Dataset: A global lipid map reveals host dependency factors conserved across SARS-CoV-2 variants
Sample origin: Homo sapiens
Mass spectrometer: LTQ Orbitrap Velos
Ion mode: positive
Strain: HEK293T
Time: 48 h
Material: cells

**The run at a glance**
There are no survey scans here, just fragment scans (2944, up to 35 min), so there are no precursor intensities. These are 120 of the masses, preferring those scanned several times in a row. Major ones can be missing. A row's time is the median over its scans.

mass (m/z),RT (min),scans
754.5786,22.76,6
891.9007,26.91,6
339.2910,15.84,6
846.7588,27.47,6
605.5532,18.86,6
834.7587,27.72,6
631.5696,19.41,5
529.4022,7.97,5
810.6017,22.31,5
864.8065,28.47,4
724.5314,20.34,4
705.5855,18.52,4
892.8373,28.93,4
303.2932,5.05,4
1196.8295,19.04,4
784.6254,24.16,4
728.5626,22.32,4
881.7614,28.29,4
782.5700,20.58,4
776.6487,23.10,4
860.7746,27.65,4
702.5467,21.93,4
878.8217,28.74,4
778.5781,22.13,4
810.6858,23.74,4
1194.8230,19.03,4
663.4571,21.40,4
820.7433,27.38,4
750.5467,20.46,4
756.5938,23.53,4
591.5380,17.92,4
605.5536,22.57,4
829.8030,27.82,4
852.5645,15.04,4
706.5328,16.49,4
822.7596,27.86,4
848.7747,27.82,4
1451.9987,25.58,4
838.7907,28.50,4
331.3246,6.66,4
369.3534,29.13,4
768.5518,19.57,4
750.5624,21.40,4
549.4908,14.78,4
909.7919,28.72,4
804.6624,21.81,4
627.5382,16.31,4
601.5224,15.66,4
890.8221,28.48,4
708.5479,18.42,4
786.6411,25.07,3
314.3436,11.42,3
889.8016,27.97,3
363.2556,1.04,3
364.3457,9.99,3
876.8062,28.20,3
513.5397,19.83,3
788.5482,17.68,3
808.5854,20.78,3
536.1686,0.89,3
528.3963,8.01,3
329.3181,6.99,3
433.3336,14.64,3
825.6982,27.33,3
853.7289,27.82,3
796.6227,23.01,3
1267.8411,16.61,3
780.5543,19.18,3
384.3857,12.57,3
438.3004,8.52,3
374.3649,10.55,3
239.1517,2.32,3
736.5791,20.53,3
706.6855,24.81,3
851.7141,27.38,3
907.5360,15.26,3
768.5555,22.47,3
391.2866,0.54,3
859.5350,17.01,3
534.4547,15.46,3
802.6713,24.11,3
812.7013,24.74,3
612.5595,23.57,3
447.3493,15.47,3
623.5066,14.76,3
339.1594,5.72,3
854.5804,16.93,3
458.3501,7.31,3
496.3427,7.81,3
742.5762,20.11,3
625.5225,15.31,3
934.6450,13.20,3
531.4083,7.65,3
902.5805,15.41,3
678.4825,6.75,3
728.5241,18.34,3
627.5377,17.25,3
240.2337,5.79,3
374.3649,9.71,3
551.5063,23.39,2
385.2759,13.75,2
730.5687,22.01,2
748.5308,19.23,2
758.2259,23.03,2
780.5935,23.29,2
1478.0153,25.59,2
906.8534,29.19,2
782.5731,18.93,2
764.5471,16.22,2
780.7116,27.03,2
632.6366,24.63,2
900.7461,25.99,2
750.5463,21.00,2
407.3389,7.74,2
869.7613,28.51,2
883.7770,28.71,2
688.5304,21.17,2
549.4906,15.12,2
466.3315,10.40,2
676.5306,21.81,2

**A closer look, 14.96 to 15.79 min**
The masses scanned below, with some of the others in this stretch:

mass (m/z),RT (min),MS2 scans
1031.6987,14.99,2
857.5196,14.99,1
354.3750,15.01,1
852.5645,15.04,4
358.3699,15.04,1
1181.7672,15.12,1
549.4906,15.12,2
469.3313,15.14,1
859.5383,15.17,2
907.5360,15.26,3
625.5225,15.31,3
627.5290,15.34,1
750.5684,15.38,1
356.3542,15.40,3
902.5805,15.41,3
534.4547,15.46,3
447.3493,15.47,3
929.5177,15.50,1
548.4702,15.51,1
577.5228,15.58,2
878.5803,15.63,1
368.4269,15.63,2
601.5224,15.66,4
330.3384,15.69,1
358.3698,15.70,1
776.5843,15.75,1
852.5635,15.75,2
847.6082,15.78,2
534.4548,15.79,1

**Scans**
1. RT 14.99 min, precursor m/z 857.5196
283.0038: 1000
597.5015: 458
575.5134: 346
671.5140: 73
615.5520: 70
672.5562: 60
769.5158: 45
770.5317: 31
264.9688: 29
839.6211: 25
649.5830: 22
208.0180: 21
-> Ion formula probably C43H79NaO13P+. This scan alone may not settle the call.

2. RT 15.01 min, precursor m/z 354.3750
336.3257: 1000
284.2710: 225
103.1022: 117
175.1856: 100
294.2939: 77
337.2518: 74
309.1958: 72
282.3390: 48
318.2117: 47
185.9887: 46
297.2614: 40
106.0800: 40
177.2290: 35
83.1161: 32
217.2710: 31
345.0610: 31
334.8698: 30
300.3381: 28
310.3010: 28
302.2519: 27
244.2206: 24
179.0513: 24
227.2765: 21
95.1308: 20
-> Ion formula probably C23H48NO+. This scan alone may not settle the call. Much of the strong signal is not assigned to this ion.

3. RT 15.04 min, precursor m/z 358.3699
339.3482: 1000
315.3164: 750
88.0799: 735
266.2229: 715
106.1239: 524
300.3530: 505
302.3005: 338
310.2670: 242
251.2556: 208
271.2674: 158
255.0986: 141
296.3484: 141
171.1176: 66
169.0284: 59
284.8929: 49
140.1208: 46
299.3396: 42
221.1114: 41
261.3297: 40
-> Ion formula probably C22H48NO2+.

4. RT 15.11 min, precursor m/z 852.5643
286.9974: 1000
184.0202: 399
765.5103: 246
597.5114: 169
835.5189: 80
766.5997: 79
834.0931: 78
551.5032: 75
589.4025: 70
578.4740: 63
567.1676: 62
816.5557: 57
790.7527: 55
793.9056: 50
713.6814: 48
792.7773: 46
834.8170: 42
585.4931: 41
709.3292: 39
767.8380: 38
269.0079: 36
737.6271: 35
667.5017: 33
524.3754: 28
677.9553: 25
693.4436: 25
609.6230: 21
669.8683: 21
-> Likely the lipid PI 34:2 (C43H79O13P, [M+NH4]+). This ion alone may not settle the call.
Peaks: 286.9974 = C10H8O8P+ | 578.4740 = C35H65NO3P+ | 597.5114 = C36H69O6+

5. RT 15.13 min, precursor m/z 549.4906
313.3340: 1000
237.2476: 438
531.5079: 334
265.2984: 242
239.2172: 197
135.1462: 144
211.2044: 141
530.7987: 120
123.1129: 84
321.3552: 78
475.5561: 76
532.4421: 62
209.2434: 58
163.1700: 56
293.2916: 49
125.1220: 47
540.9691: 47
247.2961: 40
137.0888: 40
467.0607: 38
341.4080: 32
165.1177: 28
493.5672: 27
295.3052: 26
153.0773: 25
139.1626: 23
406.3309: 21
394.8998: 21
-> Composition C35H65O4+; not identified further. This scan alone may not settle the call. Much of the strong signal is not assigned to this ion.

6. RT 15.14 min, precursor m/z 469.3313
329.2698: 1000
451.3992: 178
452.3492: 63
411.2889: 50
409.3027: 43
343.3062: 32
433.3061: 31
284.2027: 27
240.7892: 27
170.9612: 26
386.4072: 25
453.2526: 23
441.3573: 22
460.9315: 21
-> Ion formula probably C28H46NaO4+. This scan alone may not settle the call.
Peaks: 329.2698 = C19H37O4+ | 411.2889 = C25H40NaO3+ (C3H6O lost)

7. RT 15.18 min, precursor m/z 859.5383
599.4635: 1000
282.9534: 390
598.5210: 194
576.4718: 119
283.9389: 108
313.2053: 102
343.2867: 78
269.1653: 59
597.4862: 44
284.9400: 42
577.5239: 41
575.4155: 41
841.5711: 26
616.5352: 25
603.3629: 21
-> Ion formula probably C50H76NaO10+. This scan alone may not settle the call.
Peaks: 343.2867 = C20H39O4+ | 575.4155 = C29H60NaO9+ | 577.5239 = C37H69O4+

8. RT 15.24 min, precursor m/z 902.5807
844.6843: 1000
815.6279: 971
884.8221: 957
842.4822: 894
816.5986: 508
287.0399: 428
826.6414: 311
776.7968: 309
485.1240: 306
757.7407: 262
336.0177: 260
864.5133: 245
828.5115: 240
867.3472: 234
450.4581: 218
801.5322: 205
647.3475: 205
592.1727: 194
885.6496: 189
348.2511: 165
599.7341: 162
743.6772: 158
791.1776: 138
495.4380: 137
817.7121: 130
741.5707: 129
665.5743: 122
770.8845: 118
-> Ion formula probably C47H85NO13P+. This scan alone may not settle the call. Much of the strong signal is not assigned to this ion.

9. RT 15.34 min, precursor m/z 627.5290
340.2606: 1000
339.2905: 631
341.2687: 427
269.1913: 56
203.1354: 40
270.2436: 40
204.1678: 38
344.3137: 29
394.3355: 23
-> Ion formula probably C41H69O4+. What was isolated is the M+2 isotope of that ion.

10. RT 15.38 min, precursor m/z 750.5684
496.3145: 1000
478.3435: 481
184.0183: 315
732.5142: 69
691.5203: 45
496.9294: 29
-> Ion formula probably C40H81NO9P+. This scan alone may not settle the call.

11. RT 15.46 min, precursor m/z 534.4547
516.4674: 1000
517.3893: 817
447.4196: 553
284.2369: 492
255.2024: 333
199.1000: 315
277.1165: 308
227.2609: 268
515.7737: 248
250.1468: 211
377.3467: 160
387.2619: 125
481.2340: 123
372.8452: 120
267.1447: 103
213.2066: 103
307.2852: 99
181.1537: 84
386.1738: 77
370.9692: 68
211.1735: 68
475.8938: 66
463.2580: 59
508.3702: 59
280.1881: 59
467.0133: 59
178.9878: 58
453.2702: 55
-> Composition C33H60NO4+; not identified further. This scan alone may not settle the call. Much of the strong signal is not assigned to this ion.

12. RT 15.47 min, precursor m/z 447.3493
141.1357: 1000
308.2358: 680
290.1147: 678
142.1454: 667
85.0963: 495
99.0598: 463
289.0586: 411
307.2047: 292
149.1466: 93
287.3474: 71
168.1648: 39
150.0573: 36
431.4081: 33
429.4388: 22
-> Ion formula probably C28H47O4+. This scan alone may not settle the call. Much of the strong signal is not assigned to this ion.

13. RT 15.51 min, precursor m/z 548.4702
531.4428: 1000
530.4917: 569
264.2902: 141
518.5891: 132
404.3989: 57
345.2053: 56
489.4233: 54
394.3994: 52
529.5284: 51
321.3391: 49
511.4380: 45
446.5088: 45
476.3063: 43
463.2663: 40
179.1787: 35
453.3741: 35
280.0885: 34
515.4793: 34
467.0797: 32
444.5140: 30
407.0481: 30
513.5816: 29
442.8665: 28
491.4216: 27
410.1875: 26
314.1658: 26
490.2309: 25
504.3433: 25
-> Ion formula probably C34H62NO4+.
Peaks: 531.4428 = C34H59O4+ (NH3 lost)

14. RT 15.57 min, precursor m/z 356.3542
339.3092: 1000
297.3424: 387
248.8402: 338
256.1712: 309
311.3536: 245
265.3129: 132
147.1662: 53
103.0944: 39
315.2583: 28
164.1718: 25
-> Ion formula probably C22H46NO2+. Much of the strong signal is not assigned to this ion.

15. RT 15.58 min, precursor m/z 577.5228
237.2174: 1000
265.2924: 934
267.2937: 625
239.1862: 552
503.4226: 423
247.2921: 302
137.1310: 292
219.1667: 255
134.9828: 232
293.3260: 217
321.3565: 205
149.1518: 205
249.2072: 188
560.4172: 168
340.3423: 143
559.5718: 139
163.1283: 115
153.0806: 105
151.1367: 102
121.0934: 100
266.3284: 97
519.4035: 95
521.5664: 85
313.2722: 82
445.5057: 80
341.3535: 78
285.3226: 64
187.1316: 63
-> Composition C37H69O4+; not identified further. This scan alone may not settle the call. Much of the strong signal is not assigned to this ion.

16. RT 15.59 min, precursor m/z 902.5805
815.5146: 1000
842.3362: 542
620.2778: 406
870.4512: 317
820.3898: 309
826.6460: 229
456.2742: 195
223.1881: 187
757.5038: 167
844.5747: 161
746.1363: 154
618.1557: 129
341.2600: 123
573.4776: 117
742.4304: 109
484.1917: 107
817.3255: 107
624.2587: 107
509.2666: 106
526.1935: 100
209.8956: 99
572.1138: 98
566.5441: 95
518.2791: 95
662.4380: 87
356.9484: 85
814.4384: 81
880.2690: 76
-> Ion formula probably C47H85NO13P+.

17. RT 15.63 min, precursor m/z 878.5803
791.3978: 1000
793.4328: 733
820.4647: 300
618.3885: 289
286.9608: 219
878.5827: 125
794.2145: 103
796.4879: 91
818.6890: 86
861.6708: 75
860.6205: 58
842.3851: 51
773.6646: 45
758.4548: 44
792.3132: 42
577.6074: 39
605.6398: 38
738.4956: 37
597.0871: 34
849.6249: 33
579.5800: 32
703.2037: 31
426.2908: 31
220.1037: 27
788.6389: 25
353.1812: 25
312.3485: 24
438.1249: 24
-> Ion formula probably C45H85NO13P+. This scan alone may not settle the call. Much of the strong signal is not assigned to this ion.

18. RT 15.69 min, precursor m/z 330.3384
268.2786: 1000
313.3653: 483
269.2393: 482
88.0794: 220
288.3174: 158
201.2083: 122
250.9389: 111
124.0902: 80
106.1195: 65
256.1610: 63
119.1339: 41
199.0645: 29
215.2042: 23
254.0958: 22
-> Composition C20H44NO2+; not identified further. Much of the strong signal is not assigned to this ion.

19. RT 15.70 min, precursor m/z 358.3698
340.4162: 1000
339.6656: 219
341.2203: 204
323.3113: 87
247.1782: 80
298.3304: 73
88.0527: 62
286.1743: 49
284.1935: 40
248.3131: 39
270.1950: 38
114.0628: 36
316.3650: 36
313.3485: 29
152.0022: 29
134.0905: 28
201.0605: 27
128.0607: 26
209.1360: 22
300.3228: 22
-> Ion formula probably C22H48NO2+. Much of the strong signal is not assigned to this ion.

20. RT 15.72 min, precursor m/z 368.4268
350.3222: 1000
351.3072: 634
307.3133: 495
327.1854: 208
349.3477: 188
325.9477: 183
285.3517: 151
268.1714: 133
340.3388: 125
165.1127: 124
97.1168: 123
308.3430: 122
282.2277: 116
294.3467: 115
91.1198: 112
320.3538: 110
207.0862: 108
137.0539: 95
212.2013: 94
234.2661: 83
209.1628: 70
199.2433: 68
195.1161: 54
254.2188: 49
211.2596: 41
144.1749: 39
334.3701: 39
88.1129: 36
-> Ion formula probably C25H54N+. Much of the strong signal is not assigned to this ion.

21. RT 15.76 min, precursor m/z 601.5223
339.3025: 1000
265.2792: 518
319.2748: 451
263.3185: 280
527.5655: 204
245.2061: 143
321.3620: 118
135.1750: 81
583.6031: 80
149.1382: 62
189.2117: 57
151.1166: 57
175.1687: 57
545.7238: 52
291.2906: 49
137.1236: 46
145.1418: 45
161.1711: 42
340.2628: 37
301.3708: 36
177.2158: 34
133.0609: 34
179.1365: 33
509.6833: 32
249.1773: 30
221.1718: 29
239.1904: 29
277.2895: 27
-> Ion formula probably C39H69O4+. Much of the strong signal is not assigned to this ion.

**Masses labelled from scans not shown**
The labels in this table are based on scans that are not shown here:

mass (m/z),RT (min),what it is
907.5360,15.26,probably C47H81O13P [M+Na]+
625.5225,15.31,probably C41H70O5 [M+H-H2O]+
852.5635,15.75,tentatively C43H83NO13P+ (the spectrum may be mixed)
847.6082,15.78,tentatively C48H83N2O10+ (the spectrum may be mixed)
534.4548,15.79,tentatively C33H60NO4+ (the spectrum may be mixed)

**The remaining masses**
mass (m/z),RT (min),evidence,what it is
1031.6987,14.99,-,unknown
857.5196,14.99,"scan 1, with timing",probably [M+Na]+ of the molecule that gives 852.5645 (likely PI 34:2)
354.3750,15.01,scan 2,tentatively C23H48NO+ (the spectrum may be mixed)
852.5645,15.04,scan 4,"likely PI 34:2, C43H79O13P [M+NH4]+"
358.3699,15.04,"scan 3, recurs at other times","tentatively C22H48NO2+ (perhaps background, or a peak's tail)"
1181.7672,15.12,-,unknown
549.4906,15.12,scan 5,probably C35H65O4+ (the spectrum may be mixed)
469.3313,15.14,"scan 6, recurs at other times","tentatively C28H46NaO4+ (perhaps background, or a peak's tail)"
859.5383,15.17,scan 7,tentatively C50H76NaO10+
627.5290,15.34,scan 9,perhaps an isotope peak of C41H69O4+
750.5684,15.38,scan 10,tentatively C40H81NO9P+
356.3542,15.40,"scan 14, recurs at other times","tentatively C22H46NO2+ (the spectrum may be mixed) (perhaps background, or a peak's tail)"
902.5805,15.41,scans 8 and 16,tentatively C47H85NO13P+ (the spectrum may be mixed)
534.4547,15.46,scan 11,probably C33H60NO4+ (the spectrum may be mixed)
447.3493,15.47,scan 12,tentatively C28H47O4+ (the spectrum may be mixed)
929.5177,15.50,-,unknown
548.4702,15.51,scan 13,tentatively C34H62NO4+
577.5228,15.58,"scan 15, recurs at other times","probably C37H69O4+ (the spectrum may be mixed) (perhaps background, or a peak's tail)"
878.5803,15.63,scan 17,tentatively C45H85NO13P+ (the spectrum may be mixed)
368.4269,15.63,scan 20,tentatively C25H54N+ (the spectrum may be mixed)
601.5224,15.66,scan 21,tentatively C39H69O4+ (the spectrum may be mixed)
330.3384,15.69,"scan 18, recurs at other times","probably C20H44NO2+ (the spectrum may be mixed) (perhaps background, or a peak's tail)"
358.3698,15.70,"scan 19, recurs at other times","tentatively C22H48NO2+ (the spectrum may be mixed) (perhaps background, or a peak's tail)"
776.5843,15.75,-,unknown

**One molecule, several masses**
- At 15.04 min, 2 masses probably come from one molecule, likely PI 34:2 (C43H79O13P): 852.5645 [M+NH4]+ and 857.5196 [M+Na]+.